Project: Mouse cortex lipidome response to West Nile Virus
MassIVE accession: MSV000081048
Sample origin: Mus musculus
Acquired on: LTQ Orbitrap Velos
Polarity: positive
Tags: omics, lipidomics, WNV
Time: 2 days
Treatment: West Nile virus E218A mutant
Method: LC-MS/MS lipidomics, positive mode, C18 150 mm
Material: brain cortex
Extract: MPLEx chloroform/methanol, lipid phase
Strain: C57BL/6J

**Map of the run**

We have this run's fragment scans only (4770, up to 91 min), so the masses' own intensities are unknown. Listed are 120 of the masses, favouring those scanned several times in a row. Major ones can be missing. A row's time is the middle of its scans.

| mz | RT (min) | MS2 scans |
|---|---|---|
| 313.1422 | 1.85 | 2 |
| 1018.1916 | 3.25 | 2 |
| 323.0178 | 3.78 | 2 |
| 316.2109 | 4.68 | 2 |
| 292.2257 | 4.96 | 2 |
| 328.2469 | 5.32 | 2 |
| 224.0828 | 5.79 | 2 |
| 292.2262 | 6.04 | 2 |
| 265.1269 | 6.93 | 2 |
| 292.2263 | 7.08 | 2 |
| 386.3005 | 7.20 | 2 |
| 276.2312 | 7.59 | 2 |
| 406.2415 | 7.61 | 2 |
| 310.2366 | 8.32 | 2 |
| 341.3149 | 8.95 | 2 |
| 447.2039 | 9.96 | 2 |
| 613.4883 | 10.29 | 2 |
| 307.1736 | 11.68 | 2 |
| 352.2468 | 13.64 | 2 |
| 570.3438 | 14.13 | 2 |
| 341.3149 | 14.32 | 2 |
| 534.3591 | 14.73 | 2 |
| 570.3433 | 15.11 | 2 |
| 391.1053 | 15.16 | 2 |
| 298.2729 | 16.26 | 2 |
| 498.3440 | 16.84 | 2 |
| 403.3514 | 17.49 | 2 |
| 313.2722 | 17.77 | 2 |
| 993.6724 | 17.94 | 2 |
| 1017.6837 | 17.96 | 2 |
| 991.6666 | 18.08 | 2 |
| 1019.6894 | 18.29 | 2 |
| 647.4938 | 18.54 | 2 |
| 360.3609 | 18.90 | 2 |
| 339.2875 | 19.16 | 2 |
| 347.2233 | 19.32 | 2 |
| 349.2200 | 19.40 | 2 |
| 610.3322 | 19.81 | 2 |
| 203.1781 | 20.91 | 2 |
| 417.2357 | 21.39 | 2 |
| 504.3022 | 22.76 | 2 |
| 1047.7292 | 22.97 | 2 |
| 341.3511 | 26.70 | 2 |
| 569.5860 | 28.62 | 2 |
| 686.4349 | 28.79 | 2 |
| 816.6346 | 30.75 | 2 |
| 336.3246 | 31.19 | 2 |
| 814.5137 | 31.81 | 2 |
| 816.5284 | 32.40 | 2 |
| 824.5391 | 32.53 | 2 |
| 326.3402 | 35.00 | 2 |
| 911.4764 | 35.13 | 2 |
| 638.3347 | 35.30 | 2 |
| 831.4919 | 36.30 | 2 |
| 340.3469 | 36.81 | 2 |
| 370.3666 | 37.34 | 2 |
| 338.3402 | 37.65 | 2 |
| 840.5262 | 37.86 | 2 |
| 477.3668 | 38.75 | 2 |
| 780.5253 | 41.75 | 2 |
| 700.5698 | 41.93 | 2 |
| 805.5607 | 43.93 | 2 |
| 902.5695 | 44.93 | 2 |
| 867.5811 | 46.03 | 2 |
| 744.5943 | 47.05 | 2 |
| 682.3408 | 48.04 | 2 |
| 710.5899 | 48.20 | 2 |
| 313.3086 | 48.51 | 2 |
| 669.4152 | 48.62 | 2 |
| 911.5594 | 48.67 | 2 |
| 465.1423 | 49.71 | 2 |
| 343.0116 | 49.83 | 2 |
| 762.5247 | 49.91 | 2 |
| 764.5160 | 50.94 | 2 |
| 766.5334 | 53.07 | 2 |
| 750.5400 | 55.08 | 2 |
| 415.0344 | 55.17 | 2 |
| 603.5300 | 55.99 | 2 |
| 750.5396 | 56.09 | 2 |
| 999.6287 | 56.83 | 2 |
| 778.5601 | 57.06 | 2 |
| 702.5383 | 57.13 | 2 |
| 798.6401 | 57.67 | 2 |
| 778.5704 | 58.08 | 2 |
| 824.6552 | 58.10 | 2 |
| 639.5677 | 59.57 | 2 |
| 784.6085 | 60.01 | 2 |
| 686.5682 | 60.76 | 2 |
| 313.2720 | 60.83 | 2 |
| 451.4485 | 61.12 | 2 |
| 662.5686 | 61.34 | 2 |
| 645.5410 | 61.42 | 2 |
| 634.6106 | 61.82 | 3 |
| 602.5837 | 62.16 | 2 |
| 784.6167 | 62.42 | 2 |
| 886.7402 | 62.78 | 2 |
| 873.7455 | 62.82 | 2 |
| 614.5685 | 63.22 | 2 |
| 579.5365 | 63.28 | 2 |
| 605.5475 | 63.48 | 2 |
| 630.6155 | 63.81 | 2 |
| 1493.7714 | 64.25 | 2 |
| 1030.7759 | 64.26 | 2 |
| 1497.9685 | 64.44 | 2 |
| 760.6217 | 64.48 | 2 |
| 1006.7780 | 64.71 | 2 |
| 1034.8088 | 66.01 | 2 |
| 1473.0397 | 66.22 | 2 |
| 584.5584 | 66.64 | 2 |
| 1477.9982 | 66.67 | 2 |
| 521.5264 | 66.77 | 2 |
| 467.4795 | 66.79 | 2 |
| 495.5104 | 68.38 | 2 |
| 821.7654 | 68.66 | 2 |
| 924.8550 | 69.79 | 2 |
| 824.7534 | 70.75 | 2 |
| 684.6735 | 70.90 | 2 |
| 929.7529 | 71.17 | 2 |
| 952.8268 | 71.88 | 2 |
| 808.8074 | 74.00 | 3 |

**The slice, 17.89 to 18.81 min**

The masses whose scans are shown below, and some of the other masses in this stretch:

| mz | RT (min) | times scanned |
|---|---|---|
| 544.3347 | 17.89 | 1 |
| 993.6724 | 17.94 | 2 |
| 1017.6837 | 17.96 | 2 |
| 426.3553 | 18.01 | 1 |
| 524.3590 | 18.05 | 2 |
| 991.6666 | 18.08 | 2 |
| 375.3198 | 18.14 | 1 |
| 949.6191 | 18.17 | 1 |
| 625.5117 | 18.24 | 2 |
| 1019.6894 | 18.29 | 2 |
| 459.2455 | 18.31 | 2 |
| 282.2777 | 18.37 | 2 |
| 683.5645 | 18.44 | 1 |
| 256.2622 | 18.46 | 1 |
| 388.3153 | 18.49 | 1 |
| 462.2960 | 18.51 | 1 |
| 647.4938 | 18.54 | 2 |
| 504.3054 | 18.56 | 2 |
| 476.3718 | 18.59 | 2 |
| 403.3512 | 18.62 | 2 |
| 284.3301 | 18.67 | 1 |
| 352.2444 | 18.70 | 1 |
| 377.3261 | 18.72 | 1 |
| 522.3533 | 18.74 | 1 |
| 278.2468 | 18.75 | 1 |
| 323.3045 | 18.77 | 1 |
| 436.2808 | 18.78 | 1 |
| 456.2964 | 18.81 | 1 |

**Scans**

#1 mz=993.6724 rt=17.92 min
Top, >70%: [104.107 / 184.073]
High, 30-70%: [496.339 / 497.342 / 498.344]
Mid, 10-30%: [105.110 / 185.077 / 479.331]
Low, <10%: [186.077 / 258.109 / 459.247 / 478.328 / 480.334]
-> Ion formula probably C48H101N2O14P2+. What was isolated is the M+2 isotope of that ion. (p = 0.79)

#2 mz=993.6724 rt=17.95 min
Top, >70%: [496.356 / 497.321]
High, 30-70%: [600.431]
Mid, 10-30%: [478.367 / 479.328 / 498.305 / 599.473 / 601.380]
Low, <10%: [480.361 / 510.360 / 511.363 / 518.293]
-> Ion formula probably C48H101N2O14P2+. What was isolated is the M+2 isotope of that ion. (p = 0.59)

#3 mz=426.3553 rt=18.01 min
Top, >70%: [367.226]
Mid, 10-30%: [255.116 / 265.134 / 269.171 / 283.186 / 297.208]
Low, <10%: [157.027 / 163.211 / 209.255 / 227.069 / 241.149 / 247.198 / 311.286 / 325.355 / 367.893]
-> Ion formula probably C25H48NO4+. A better scan would help confirm this.

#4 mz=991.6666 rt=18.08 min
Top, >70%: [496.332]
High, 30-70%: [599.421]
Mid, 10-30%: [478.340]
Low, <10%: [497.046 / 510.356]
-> Composition C48H101N2O14P2+; not identified further. A better scan would help confirm this. (p = 0.97).
Peak assignments: 599.421 C30H65O7P2+

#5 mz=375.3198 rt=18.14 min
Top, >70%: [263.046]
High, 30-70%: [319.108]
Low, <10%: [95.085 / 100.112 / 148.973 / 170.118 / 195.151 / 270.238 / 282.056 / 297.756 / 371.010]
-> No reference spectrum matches. Formula: undetermined. Small ions: 100.112 C6H14N+, 95.085 C7H11+.

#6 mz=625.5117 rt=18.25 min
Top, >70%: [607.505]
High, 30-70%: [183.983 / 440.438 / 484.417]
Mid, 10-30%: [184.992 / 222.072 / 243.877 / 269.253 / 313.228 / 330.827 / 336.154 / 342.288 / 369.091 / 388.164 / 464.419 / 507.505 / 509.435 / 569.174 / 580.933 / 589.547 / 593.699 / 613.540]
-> Ion formula probably C36H69N2O6+. This ion alone may not settle the call.

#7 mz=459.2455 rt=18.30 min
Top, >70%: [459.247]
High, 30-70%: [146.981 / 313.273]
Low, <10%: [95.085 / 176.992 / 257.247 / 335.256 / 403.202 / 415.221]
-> Tentatively C=COP(=O)(O)OCC(O)COC(=O)CCCCCCCCCCCCCCC or a related isomer (C21H41O7P, [M+Na]+). (p = 0.51).
Peak assignments: 146.981 C2H5NaO4P+; 313.273 C19H37O3+; 415.221 C19H37NaO6P+; 459.247 precursor
Ranked candidates for C21H41O7P [M+Na]+: C=COP(=O)(O)OCC(O)COC(=O)CCCCCCCCCCCCCCC (0.25); CCCCCCCCCCCCCCCC(=O)OCC(O)COP1(=O)OCCO1 (in silico) (0.10); other (0.65)

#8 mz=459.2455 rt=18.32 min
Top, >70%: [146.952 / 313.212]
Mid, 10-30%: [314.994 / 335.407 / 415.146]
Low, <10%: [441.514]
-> Tentatively the lipid LPA 18:1 (C21H41O7P, [M+Na]+).

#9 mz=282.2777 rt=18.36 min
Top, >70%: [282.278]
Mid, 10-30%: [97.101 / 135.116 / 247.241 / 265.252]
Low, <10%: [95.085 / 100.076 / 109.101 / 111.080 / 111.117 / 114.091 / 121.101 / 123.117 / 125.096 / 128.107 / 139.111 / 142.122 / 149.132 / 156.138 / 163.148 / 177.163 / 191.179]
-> Tentatively the lipid FA 18:1 amide (C18H35NO, [M+H]+). (p = 0.53).
Peak assignments: 95.085 C7H11+; 97.101 C7H13+; 100.076 C5H10NO+; 109.101 C8H13+; 111.080 C7H11O+; 111.117 C8H15+; 114.091 C6H12NO+; 121.101 C9H13+; 123.117 C9H15+; 125.096 C8H13O+; 128.107 C7H14NO+; 135.116 C10H15+; 139.111 C9H15O+; 142.122 C8H16NO+; 149.132 C11H17+; 156.138 C9H18NO+; 247.241 C18H31+; 265.252 C18H33O+; 282.278 precursor

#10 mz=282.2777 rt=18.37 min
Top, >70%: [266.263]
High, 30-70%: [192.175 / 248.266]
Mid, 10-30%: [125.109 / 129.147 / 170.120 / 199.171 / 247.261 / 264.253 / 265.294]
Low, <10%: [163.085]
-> Ion formula probably C18H36NO+.

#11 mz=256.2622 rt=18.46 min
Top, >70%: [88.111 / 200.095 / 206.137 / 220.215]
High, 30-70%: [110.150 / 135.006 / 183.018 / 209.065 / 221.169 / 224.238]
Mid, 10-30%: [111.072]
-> Ion formula probably C16H34NO+. Some main peaks are unassigned, so the spectrum may be mixed.

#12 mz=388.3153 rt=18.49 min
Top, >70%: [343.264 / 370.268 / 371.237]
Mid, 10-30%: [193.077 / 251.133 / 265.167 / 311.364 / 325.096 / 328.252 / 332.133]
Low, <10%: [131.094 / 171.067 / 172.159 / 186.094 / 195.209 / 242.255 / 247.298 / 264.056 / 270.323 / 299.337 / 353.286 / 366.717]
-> Ion formula probably C20H42N3O4+. A better scan would help confirm this. Some main peaks are unassigned, so the spectrum may be mixed.

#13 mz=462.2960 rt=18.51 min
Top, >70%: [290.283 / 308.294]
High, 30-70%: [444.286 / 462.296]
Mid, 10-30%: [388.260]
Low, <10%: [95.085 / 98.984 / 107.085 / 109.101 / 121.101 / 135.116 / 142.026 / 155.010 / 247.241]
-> Probably LPE O-18:3, C23H44NO6P, as [M+H]+. (p = 0.85).
Peak assignments: 121.101 C9H13+; 290.283 C20H36N+; 308.294 C20H38NO+; 388.260 C20H39NO4P+; 444.286 C23H43NO5P+; 462.296 precursor

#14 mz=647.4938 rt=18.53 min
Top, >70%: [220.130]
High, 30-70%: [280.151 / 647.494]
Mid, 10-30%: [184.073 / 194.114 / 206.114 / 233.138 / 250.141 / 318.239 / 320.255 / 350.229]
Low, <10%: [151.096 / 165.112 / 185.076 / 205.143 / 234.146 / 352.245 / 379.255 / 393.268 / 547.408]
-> Likely formula C36H68N2O6 ([M+Na]+, ion C36H68N2NaO6+). (p = 0.76).
Peak assignments: 194.114 C9H17NNaO2+; 206.114 C10H17NNaO2+; 220.130 C11H19NNaO2+; 233.138 C11H21O5+; 250.141 C12H21NNaO3+; 280.151 C13H23NNaO4+; 318.239 C18H33NNaO2+; 320.255 C18H35NNaO2+; 350.229 C18H33NNaO4+; 352.245 C18H35NNaO4+; 379.255 C19H36N2NaO4+; 647.494 precursor

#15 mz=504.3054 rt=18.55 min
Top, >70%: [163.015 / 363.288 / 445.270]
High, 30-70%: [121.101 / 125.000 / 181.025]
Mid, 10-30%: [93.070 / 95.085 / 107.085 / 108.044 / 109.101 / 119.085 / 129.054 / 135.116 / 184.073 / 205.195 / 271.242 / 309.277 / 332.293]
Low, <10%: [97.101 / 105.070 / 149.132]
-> Composition C25H47NO7P+; not identified further. (p = 1.00). Likely class: Glycerophospholipids.
Peak assignments: 93.070 C7H9+; 95.085 C7H11+; 97.101 C7H13+; 105.070 C8H9+; 107.085 C8H11+; 108.044 C6H6NO+; 109.101 C8H13+; 119.085 C9H11+; 121.101 C9H13+; 125.000 C2H6O4P+; 129.054 C6H9O3+; 135.116 C10H15+; 149.132 C11H17+; 163.015 C5H8O4P+; 181.025 C5H10O5P+; 184.073 C5H15NO4P+; 205.195 C15H25+; 271.242 C20H31+; 309.277 C20H37O2+; 332.293 C22H38NO+; 363.288 C23H39O3+; 445.270 C23H42O6P+

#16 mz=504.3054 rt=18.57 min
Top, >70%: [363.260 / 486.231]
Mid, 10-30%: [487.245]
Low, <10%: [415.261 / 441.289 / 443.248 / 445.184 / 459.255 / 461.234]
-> Composition C25H47NO7P+; not identified further. A better scan would help confirm this.

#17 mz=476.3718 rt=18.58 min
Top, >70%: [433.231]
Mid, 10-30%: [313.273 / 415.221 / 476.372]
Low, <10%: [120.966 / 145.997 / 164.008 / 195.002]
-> Ion formula probably C29H50NO4+. This spectrum alone may not be enough to confirm it. Some main peaks are unassigned, so the spectrum may be mixed.

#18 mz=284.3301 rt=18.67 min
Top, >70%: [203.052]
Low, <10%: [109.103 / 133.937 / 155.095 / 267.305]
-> Composition C19H42N+; not identified further. Some main peaks are unassigned, so the spectrum may be mixed.

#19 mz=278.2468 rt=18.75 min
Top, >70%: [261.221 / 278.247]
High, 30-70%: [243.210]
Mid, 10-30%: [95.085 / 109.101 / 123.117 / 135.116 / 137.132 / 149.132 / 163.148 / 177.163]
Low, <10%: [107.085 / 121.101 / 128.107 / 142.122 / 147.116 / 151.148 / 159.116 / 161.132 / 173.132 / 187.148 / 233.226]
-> Composition C18H32NO+; not identified further. (p = 0.98).
Peak assignments: 95.085 C7H11+; 107.085 C8H11+; 109.101 C8H13+; 121.101 C9H13+; 123.117 C9H15+; 128.107 C7H14NO+; 135.116 C10H15+; 137.132 C10H17+; 142.122 C8H16NO+; 147.116 C11H15+; 149.132 C11H17+; 151.148 C11H19+; 161.132 C12H17+; 163.148 C12H19+; 177.163 C13H21+; 233.226 C17H29+; 243.210 C18H27+; 261.221 C18H29O+; 278.247 precursor

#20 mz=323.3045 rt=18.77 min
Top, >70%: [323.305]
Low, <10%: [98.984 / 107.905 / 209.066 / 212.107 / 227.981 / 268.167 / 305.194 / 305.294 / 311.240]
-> Ion formula probably C20H39N2O+.

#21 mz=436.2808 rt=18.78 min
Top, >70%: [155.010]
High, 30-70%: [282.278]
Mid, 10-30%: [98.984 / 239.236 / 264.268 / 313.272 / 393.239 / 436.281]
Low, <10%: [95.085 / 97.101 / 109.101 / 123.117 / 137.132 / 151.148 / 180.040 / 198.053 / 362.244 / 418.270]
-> Tentatively the lipid LPE O-16:2 (C21H42NO6P, [M+H]+). (p = 0.69).
Peak assignments: 95.085 C7H11+; 98.984 H4O4P+; 109.101 C8H13+; 155.010 C3H8O5P+; 239.236 C16H31O+; 264.268 C18H34N+; 282.278 C18H36NO+; 313.272 C19H37O3+; 362.244 C18H37NO4P+; 393.239 C19H38O6P+; 418.270 C21H41NO5P+; 436.281 precursor

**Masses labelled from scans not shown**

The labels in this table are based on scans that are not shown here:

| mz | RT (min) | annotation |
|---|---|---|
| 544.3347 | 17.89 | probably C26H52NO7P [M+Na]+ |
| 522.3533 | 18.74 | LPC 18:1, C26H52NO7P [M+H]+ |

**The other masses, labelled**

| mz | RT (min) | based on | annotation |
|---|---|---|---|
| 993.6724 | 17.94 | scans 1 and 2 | perhaps an isotope peak of C48H101N2O14P2+ |
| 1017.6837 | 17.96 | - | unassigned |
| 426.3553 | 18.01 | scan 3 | tentatively C25H48NO4+ |
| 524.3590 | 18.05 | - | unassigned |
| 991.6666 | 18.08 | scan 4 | probably C48H101N2O14P2+ |
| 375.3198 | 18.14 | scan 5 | unassigned |
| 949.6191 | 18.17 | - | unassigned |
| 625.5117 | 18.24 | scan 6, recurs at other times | tentatively C36H69N2O6+ (perhaps background, or a peak's tail) |
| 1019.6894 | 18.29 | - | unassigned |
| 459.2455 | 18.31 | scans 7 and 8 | tentatively C=COP(=O)(O)OCC(O)COC(=O)CCCCCCCCCCCCCCC or an isomer, C21H41O7P [M+Na]+ |
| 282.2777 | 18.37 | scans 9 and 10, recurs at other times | tentatively FA 18:1 amide, C18H35NO [M+H]+, usually a lab contaminant (perhaps background, or a peak's tail) |
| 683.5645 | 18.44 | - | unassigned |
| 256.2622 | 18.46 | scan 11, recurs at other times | tentatively C16H34NO+ (the spectrum may be mixed) (perhaps background, or a peak's tail) |
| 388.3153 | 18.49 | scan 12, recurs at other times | tentatively C20H42N3O4+ (the spectrum may be mixed) (perhaps background, or a peak's tail) |
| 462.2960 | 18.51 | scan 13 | likely LPE O-18:3, C23H44NO6P [M+H]+ |
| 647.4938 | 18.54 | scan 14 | probably C36H68N2O6 [M+Na]+ |
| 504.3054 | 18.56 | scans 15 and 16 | C25H47NO7P+ |
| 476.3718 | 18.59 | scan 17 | tentatively C29H50NO4+ (the spectrum may be mixed) |
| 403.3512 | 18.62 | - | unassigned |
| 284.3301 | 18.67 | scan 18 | probably C19H42N+ (the spectrum may be mixed) |
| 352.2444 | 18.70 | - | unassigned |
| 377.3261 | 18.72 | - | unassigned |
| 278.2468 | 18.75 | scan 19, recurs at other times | C18H32NO+ (perhaps background, or a peak's tail) |
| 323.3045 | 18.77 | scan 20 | tentatively C20H39N2O+ |
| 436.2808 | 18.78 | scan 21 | tentatively LPE O-16:2, C21H42NO6P [M+H]+ |
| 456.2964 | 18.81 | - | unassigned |